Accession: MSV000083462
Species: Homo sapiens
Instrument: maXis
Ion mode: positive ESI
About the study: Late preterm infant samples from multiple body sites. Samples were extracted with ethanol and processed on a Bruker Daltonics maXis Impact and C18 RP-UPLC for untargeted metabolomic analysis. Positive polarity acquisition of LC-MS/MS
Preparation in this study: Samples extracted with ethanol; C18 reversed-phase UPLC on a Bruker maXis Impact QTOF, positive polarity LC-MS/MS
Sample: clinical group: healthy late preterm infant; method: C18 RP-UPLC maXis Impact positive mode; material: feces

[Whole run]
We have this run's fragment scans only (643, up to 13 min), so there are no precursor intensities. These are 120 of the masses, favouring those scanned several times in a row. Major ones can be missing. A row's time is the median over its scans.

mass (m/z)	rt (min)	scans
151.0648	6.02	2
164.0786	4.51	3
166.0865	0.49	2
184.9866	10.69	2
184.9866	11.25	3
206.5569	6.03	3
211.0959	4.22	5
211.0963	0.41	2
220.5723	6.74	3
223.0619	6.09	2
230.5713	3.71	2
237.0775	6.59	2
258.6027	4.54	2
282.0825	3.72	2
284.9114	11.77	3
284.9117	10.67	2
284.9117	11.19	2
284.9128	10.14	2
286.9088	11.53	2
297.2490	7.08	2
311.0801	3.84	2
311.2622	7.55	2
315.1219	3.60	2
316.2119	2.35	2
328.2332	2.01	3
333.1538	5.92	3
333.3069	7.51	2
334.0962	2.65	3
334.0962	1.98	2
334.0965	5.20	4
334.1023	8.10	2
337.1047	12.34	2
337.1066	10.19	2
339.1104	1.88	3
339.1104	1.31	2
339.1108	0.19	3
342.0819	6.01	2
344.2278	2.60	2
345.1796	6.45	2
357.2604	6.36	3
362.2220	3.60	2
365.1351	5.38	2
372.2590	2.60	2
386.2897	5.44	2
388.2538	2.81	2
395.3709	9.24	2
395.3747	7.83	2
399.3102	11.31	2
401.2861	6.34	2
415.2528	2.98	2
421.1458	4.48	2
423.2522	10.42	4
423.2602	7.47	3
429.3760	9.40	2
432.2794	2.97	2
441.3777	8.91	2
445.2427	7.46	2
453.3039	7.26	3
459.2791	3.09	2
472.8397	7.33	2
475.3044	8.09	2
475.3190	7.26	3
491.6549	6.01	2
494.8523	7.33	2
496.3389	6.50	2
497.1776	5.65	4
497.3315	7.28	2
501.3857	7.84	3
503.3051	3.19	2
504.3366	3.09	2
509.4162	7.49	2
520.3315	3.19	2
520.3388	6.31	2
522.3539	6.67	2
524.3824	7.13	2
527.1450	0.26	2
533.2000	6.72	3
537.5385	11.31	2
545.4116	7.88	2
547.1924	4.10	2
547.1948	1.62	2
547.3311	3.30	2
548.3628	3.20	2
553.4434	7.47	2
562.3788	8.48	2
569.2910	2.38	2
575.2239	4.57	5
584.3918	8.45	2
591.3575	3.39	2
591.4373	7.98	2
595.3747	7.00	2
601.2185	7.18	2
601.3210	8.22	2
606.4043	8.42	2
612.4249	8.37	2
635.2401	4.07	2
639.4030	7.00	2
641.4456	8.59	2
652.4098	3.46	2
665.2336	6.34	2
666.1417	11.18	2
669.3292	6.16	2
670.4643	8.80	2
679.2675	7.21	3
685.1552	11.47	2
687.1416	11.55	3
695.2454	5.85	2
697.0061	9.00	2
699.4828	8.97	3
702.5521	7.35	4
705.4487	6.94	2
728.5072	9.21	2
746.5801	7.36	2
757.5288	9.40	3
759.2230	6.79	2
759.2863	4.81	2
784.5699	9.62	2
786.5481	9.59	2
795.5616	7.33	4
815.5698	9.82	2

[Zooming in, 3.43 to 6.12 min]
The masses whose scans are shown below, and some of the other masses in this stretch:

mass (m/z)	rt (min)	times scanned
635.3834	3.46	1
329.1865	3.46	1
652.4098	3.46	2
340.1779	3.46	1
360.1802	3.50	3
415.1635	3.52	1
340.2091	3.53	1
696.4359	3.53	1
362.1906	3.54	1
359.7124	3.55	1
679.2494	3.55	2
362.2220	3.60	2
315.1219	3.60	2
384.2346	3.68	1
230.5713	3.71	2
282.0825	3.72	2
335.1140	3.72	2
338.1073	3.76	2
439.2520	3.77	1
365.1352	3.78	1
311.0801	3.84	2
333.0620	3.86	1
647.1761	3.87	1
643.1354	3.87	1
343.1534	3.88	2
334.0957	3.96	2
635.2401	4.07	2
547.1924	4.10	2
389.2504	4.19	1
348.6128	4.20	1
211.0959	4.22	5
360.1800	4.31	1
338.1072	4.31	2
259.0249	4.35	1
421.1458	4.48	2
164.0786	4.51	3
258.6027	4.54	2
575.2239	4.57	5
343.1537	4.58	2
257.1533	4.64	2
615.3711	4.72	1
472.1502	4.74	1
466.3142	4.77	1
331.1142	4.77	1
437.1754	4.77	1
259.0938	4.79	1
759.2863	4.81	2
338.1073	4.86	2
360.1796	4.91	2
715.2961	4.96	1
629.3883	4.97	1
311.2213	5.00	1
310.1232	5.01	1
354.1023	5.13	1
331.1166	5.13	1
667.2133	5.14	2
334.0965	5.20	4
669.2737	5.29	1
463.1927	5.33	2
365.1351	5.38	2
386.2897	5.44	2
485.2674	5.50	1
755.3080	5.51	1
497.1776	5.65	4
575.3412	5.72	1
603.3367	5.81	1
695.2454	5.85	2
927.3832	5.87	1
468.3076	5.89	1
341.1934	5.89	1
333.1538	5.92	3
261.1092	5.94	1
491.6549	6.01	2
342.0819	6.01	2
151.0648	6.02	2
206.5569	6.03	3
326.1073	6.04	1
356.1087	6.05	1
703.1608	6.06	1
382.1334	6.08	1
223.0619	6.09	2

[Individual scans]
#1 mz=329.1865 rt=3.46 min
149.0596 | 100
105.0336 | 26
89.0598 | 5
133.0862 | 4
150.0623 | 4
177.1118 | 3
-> Tentative formulas, best first: C17H30O4P+, score 0.27.

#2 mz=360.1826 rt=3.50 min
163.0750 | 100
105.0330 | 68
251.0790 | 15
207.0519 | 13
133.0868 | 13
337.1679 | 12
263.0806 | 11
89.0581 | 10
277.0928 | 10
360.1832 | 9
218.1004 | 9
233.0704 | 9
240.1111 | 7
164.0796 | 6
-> Small ions: 105.0330 C7H5O+.

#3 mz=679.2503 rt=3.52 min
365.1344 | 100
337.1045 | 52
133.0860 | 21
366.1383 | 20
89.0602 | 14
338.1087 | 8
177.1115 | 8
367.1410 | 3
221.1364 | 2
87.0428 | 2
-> Best ion formula, uncertain: C38H40NaO10+. This ion alone may not settle the call.

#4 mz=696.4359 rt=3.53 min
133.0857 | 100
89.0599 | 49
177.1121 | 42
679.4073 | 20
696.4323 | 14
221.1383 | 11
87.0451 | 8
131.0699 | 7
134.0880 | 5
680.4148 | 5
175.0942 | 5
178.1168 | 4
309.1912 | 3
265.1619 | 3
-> [M+NH4]+ of C30H62O16, probably HO-PEG15-OH, OCCOCCOCCOCCOCCOCCOCCOCCOCCOCCOCCOCCOCCOCCOCCO. Estimated probability 0.75. Class: Organooxygen compounds.
Peak assignments:
- 89.0599 = C4H9O2+ (piece *CCOCCO)
- 131.0699 = C6H11O3+
- 133.0857 = C6H13O3+ (piece *CCOCCOCCO)
- 177.1121 = C8H17O4+ (piece *CCOCCOCCOCCO)
- 221.1383 = C10H21O5+ (piece *CCOCCOCCOCCOCCO)
- 696.4323 = C30H66NO16+ precursor
Structure candidates for C30H62O16 [M+NH4]+, most likely first:
- 0.75 HO-PEG15-OH, OCCOCCOCCOCCOCCOCCOCCOCCOCCOCCOCCOCCOCCOCCOCCO
- 0.25 not listed

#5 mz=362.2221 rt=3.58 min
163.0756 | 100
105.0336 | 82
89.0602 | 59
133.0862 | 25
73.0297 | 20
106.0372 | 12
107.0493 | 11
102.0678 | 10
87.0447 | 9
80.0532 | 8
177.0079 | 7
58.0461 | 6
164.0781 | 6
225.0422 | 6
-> Small ions: 133.0862 C6H13O3+, 107.0493 C7H7O+.

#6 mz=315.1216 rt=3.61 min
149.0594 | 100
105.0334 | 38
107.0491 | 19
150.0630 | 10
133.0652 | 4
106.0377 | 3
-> [M+H]+ of C18H18O5; best candidate, uncertain: Diethylene glycol dibenzoate, O=C(OCCOCCOC(=O)c1ccccc1)c1ccccc1. Estimated probability 0.56.
Peak assignments:
- 105.0334 = C7H5O+
- 107.0491 = C7H7O+
- 149.0594 = C9H9O2+
Structure candidates for C18H18O5 [M+H]+, most likely first:
- 0.56 Diethylene glycol dibenzoate, O=C(OCCOCCOC(=O)c1ccccc1)c1ccccc1
- 0.44 not listed

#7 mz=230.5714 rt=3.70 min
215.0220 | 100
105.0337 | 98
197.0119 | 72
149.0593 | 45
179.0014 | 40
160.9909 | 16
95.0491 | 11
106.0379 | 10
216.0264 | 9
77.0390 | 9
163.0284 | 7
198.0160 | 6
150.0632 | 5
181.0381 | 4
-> Unknown.

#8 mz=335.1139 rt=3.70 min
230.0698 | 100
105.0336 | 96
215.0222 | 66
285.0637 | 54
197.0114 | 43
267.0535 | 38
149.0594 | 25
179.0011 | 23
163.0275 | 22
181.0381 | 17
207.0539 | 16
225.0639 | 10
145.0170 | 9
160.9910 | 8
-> Reads as metal adduct ion. Estimated probability 0.52.

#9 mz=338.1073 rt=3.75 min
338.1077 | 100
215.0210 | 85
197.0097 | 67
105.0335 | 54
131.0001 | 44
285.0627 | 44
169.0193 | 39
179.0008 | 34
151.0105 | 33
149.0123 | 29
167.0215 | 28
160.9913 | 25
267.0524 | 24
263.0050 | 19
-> Best ion formula, uncertain: C18H18NaO5+. The selected precursor is its M+1 isotope peak.

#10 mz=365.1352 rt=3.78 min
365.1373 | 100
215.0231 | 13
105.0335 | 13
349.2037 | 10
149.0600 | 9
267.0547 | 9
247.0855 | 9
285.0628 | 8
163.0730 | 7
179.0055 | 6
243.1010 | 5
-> Ion formula C20H22NaO5+; adduct and structure open. This ion alone may not settle the call.

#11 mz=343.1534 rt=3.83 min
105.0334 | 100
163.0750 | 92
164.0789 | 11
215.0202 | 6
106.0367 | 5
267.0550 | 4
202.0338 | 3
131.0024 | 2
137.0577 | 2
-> [M+H]+ of C20H22O5; best candidate, uncertain: Di(propylene glycol) dibenzoate, CC(COCC(C)OC(=O)c1ccccc1)OC(=O)c1ccccc1. Estimated probability 0.60. Class: Benzene and substituted derivatives.
Peak assignments:
- 105.0334 = C7H5O+
- 163.0750 = C10H11O2+
Structure candidates for C20H22O5 [M+H]+, most likely first:
- 0.60 Di(propylene glycol) dibenzoate, CC(COCC(C)OC(=O)c1ccccc1)OC(=O)c1ccccc1
- 0.11 2-(2-benzoyloxypropoxy)propyl benzoate, CC(COC(=O)c1ccccc1)OCC(C)OC(=O)c1ccccc1
- 0.10 3-(3-benzoyloxypropoxy)propyl benzoate, O=C(OCCCOCCCOC(=O)c1ccccc1)c1ccccc1
- 0.09 2-(1-benzoyloxypropan-2-yloxy)propyl benzoate, CC(COC(=O)c1ccccc1)OC(C)COC(=O)c1ccccc1
- 0.10 not listed

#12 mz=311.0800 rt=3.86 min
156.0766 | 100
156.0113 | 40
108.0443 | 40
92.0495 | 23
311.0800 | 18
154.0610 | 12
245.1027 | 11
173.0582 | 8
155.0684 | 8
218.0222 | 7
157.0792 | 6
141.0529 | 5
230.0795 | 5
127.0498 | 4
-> [M+H]+ of C12H14N4O4S, probably Sulfadimethoxine, COc1cc(NS(=O)(=O)c2ccc(N)cc2)nc(OC)n1. Estimated probability 0.79. Class: Benzene and substituted derivatives.
Peak assignments:
- 92.0495 = C6H6N+ (piece *c1ccc(N)cc1)
- 108.0443 = C6H6NO+
- 154.0610 = C6H8N3O2+ (piece *Nc1cc(OC)nc(OC)n1)
- 156.0113 = C6H6NO2S+ (piece *S(=O)(=O)c1ccc(N)cc1)
- 156.0766 = C6H10N3O2+ (piece *Nc1cc(OC)nc(OC)n1)
- 218.0222 = C6H8N3O4S+ (piece *S(=O)(=O)Nc1cc(OC)nc(OC)n1)
- 245.1027 = C12H13N4O2+
- 311.0800 = C12H15N4O4S+ precursor
Structure candidates for C12H14N4O4S [M+H]+, most likely first:
- 0.79 Sulfadimethoxine, COc1cc(NS(=O)(=O)c2ccc(N)cc2)nc(OC)n1
- 0.09 sulphamoprine, COc1cc(OC)nc(NS(=O)(=O)c2ccc(N)cc2)n1
- 0.05 Sulfadoxine, COc1ncnc(NS(=O)(=O)c2ccc(N)cc2)c1OC
- 0.07 not listed

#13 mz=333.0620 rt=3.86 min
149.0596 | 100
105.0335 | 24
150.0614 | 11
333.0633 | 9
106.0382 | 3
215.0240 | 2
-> Appears at about the same time as scan 12, and together they fit one molecule, C12H14N4O4S, as [M+H]+ there and [M+Na]+ here. [M+Na]+ of C12H14N4O4S, probably Sulfadimethoxine, COc1cc(NS(=O)(=O)c2ccc(N)cc2)nc(OC)n1. Estimated probability 0.74. Class: Benzene and substituted derivatives. This ion alone may not settle the call.
Peak assignments:
- 105.0335 = C7H5O+
- 149.0596 = C9H9O2+
- 333.0633 = C12H14N4NaO4S+ precursor

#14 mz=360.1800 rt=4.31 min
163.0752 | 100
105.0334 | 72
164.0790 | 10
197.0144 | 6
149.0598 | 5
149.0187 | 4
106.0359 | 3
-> [M+NH4]+ of C20H22O5; best candidate, uncertain: Di(propylene glycol) dibenzoate, CC(COCC(C)OC(=O)c1ccccc1)OC(=O)c1ccccc1. Estimated probability 0.63. Class: Benzene and substituted derivatives.
Peak assignments:
- 105.0334 = C7H5O+
- 149.0598 = C9H9O2+
- 163.0752 = C10H11O2+
Structure candidates for C20H22O5 [M+NH4]+, most likely first:
- 0.63 Di(propylene glycol) dibenzoate, CC(COCC(C)OC(=O)c1ccccc1)OC(=O)c1ccccc1
- 0.14 2-(2-benzoyloxypropoxy)propyl benzoate, CC(COC(=O)c1ccccc1)OCC(C)OC(=O)c1ccccc1
- 0.06 2-(1-benzoyloxypropan-2-yloxy)propyl benzoate, CC(COC(=O)c1ccccc1)OC(C)COC(=O)c1ccccc1
- 0.04 3-(3-benzoyloxypropoxy)propyl benzoate, O=C(OCCCOCCCOC(=O)c1ccccc1)c1ccccc1
- 0.13 not listed

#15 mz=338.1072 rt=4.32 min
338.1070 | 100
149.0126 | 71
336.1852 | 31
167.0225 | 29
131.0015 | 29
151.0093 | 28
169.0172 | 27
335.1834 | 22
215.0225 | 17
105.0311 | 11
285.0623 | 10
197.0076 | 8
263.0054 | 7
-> Best ion formula, uncertain: C18H18NaO5+. The selected precursor is its M+1 isotope peak.

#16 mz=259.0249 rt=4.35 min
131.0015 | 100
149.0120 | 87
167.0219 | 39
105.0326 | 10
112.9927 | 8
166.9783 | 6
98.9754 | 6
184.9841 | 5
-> Reads as metal adduct ion. Estimated probability 0.82.

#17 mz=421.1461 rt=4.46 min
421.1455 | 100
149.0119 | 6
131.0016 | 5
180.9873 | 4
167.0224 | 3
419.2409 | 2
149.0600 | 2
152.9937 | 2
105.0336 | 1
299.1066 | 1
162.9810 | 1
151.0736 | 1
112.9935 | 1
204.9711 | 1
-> Best ion formula, uncertain: C19H26NaO9+. A better scan would help confirm this.

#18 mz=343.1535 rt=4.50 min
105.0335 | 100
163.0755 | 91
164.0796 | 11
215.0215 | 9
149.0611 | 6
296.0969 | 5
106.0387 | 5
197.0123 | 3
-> [M+H]+ of C20H22O5; best candidate, uncertain: Di(propylene glycol) dibenzoate, CC(COCC(C)OC(=O)c1ccccc1)OC(=O)c1ccccc1. Estimated probability 0.60. Class: Benzene and substituted derivatives.
Peak assignments:
- 105.0335 = C7H5O+
- 163.0755 = C10H11O2+
Structure candidates for C20H22O5 [M+H]+, most likely first:
- 0.60 Di(propylene glycol) dibenzoate, CC(COCC(C)OC(=O)c1ccccc1)OC(=O)c1ccccc1
- 0.11 2-(2-benzoyloxypropoxy)propyl benzoate, CC(COC(=O)c1ccccc1)OCC(C)OC(=O)c1ccccc1
- 0.10 3-(3-benzoyloxypropoxy)propyl benzoate, O=C(OCCCOCCCOC(=O)c1ccccc1)c1ccccc1
- 0.09 2-(1-benzoyloxypropan-2-yloxy)propyl benzoate, CC(COC(=O)c1ccccc1)OC(C)COC(=O)c1ccccc1
- 0.10 not listed

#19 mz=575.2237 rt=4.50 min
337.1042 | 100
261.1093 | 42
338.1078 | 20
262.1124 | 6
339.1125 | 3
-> Best ion formula, uncertain: C31H36NaO9+. Estimated probability 0.60.
Peak assignments:
- 261.1093 = C13H18NaO4+
- 337.1042 = C18H18NaO5+

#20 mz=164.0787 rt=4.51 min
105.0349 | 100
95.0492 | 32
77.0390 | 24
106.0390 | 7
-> Ion formula C10H11O2+; adduct and structure open. The selected precursor is its M+1 isotope peak.

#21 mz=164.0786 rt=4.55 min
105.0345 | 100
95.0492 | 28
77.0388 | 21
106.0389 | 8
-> Ion formula C10H11O2+; adduct and structure open. The selected precursor is its M+1 isotope peak.

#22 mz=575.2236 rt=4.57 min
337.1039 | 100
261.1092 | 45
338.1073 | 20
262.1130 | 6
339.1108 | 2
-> Best ion formula, uncertain: C31H36NaO9+. Estimated probability 0.60.
Peak assignments:
- 261.1092 = C13H18NaO4+
- 337.1039 = C18H18NaO5+

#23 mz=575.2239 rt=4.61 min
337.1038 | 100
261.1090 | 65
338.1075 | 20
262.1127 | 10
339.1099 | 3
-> Best ion formula, uncertain: C31H36NaO9+. Estimated probability 0.60.
Peak assignments:
- 261.1090 = C13H18NaO4+
- 337.1038 = C18H18NaO5+

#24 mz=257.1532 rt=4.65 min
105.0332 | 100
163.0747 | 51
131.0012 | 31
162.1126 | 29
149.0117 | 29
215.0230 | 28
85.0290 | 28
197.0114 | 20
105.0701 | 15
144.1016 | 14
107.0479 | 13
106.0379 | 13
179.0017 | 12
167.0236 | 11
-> Ion formula C17H21O2+; adduct and structure open.

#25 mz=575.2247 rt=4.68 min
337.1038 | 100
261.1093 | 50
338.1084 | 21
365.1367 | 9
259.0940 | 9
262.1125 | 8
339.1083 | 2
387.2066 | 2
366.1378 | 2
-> Best ion formula, uncertain: C31H36NaO9+. Estimated probability 0.60.
Peak assignments:
- 259.0940 = C13H16NaO4+
- 261.1093 = C13H18NaO4+
- 337.1038 = C18H18NaO5+
- 365.1367 = C20H22NaO5+

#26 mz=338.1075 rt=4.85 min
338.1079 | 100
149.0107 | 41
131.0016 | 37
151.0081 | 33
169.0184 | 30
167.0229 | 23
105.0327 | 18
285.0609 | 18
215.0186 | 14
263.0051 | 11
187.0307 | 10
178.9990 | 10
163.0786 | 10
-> Best ion formula, uncertain: C18H18NaO5+. The selected precursor is its M+1 isotope peak.

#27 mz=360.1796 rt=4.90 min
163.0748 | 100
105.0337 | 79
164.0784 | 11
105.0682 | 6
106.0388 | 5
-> [M+NH4]+ of C20H22O5; best candidate, uncertain: Di(propylene glycol) dibenzoate, CC(COCC(C)OC(=O)c1ccccc1)OC(=O)c1ccccc1. Estimated probability 0.63. Class: Benzene and substituted derivatives.
Peak assignments:
- 105.0337 = C7H5O+
- 163.0748 = C10H11O2+
Structure candidates for C20H22O5 [M+NH4]+, most likely first:
- 0.63 Di(propylene glycol) dibenzoate, CC(COCC(C)OC(=O)c1ccccc1)OC(=O)c1ccccc1
- 0.14 2-(2-benzoyloxypropoxy)propyl benzoate, CC(COC(=O)c1ccccc1)OCC(C)OC(=O)c1ccccc1
- 0.06 2-(1-benzoyloxypropan-2-yloxy)propyl benzoate, CC(COC(=O)c1ccccc1)OC(C)COC(=O)c1ccccc1
- 0.04 3-(3-benzoyloxypropoxy)propyl benzoate, O=C(OCCCOCCCOC(=O)c1ccccc1)c1ccccc1
- 0.13 not listed

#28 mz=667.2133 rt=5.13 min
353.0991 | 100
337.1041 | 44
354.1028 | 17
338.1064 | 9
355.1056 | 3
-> Tentative formulas, best first: C36H36NaO11+, score 0.65. The first would be C36H36O11 as [M+Na]+. If C36H36NaO11+: peaks explained: 353.0991 C18H18NaO6+, 337.1041 C18H18NaO5+.

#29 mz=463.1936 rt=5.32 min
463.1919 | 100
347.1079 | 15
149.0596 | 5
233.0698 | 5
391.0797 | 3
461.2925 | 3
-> Ion formula C22H32NaO9+; adduct and structure open. A better scan would help confirm this.

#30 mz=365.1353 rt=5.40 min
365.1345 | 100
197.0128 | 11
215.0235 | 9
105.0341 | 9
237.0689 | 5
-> Best ion formula, uncertain: C20H22NaO5+. A better scan would help confirm this.

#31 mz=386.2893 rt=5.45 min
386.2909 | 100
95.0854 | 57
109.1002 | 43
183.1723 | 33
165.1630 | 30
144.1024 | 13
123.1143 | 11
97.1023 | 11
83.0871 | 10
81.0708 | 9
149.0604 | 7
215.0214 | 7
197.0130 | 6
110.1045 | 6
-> Probably CAR 14:1;O, C21H39NO5, as [M+H]+. A better scan would help confirm this. Estimated probability 0.74.
Peak assignments:
- 81.0708 = C6H9+
- 95.0854 = C7H11+
- 109.1002 = C8H13+
- 144.1024 = C7H14NO2+
- 149.0604 = C9H9O2+
- 165.1630 = C12H21+
- 386.2909 = C21H40NO5+ precursor

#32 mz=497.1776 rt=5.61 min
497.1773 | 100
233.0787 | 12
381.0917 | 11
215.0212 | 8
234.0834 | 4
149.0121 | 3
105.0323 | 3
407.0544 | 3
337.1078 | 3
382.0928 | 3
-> Ion formula C25H30NaO9+; adduct and structure open. A better scan would help confirm this.

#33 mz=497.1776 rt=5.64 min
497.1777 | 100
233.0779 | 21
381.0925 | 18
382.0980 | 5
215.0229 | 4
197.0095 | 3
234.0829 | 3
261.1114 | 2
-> C25H30NaO9+; most likely C25H30O9 as [M+Na]+. No structure assigned.

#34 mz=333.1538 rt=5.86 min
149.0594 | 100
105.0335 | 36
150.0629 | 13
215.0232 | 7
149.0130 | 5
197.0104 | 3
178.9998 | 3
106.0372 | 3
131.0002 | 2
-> Tentative formulas, best first: C15H25O8+, score 0.39.

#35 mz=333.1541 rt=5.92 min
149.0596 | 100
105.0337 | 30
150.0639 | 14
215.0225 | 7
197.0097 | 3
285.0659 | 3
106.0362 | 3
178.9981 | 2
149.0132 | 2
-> Tentative formulas, best first: C15H25O8+, score 0.25.

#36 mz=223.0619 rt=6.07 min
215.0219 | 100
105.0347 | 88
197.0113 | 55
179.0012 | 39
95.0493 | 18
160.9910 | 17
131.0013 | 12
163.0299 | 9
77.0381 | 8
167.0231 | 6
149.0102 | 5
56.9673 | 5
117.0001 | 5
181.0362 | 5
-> Small ions: 95.0493 C6H7O+, 77.0381 C6H5+.

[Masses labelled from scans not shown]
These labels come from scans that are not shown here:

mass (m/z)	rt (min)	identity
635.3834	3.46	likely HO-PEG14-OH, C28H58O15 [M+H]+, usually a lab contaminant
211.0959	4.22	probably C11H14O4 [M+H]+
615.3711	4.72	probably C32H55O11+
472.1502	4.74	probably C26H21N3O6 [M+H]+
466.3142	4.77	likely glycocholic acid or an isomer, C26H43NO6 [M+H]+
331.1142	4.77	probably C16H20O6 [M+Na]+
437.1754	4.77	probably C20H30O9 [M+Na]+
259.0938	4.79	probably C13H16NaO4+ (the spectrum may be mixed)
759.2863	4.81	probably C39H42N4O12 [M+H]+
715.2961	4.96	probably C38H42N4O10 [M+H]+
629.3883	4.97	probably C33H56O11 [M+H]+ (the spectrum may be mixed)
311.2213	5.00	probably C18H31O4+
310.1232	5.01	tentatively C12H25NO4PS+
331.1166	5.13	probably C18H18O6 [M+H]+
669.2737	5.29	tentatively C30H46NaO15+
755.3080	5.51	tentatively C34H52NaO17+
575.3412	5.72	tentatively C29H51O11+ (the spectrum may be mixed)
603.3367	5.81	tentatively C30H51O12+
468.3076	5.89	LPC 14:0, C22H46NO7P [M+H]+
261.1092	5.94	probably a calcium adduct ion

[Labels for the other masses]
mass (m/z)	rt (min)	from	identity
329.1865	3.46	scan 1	unknown
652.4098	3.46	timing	probably [M+NH4]+ of the molecule that gives 635.3834 (likely HO-PEG14-OH), usually a lab contaminant
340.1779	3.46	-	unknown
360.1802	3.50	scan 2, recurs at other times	unknown (perhaps background, or a peak's tail)
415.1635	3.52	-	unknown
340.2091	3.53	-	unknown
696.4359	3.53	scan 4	likely HO-PEG15-OH, C30H62O16 [M+NH4]+, usually a lab contaminant
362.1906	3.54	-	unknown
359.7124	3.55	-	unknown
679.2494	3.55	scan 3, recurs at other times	tentatively C38H40NaO10+ (perhaps background, or a peak's tail)
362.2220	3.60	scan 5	unknown
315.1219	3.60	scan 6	tentatively Diethylene glycol dibenzoate, C18H18O5 [M+H]+, usually a lab contaminant
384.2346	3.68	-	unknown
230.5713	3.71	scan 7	unknown
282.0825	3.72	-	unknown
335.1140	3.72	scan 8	probably a metal adduct ion
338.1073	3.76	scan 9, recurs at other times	perhaps an isotope peak of C18H18NaO5+ (perhaps background, or a peak's tail)
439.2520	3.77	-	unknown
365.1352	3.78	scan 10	probably C20H22NaO5+
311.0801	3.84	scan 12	likely Sulfadimethoxine, C12H14N4O4S [M+H]+, often an added standard
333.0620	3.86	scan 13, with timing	probably [M+Na]+ of the molecule that gives 311.0801 (likely Sulfadimethoxine), often an added standard
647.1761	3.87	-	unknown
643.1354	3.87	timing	probably [2M+Na]+ of the molecule that gives 311.0801 (likely Sulfadimethoxine), often an added standard
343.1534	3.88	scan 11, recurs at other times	tentatively Di(propylene glycol) dibenzoate, C20H22O5 [M+H]+, usually a lab contaminant (perhaps background, or a peak's tail)
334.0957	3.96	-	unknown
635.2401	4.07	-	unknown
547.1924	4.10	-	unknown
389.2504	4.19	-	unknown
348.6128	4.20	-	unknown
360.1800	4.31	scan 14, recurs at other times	tentatively Di(propylene glycol) dibenzoate, C20H22O5 [M+NH4]+, usually a lab contaminant (perhaps background, or a peak's tail)
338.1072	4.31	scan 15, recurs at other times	perhaps an isotope peak of C18H18NaO5+ (perhaps background, or a peak's tail)
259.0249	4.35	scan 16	probably a metal adduct ion
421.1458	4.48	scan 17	tentatively C19H26NaO9+
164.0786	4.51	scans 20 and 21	perhaps an isotope peak of C10H11O2+
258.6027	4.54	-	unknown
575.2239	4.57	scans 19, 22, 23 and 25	tentatively C31H36NaO9+
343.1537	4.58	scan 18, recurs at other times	tentatively Di(propylene glycol) dibenzoate, C20H22O5 [M+H]+, usually a lab contaminant (perhaps background, or a peak's tail)
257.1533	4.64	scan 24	probably C17H21O2+
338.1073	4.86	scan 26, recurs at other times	perhaps an isotope peak of C18H18NaO5+ (perhaps background, or a peak's tail)
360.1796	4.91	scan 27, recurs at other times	tentatively Di(propylene glycol) dibenzoate, C20H22O5 [M+NH4]+, usually a lab contaminant (perhaps background, or a peak's tail)
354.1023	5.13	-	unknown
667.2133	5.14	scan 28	unknown
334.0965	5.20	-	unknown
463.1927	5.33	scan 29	probably C22H32NaO9+
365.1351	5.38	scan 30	tentatively C20H22NaO5+
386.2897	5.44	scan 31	likely CAR 14:1;O, C21H39NO5 [M+H]+
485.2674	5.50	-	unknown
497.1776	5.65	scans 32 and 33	probably C25H30O9 [M+Na]+
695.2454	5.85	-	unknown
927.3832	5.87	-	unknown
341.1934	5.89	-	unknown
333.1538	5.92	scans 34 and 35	unknown
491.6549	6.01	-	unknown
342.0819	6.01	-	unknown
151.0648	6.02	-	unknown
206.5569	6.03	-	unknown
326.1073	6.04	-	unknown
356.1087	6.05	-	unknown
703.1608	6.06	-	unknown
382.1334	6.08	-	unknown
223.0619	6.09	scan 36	unknown

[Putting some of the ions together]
- At 3.46 min, 2 masses probably come from one molecule, likely HO-PEG14-OH (C28H58O15), usually a lab contaminant: 635.3834 [M+H]+ and 652.4098 [M+NH4]+.
- At 3.84 min, 3 masses probably come from one molecule, likely Sulfadimethoxine (C12H14N4O4S), often an added standard: 311.0801 [M+H]+, 333.0620 [M+Na]+ and 643.1354 [2M+Na]+.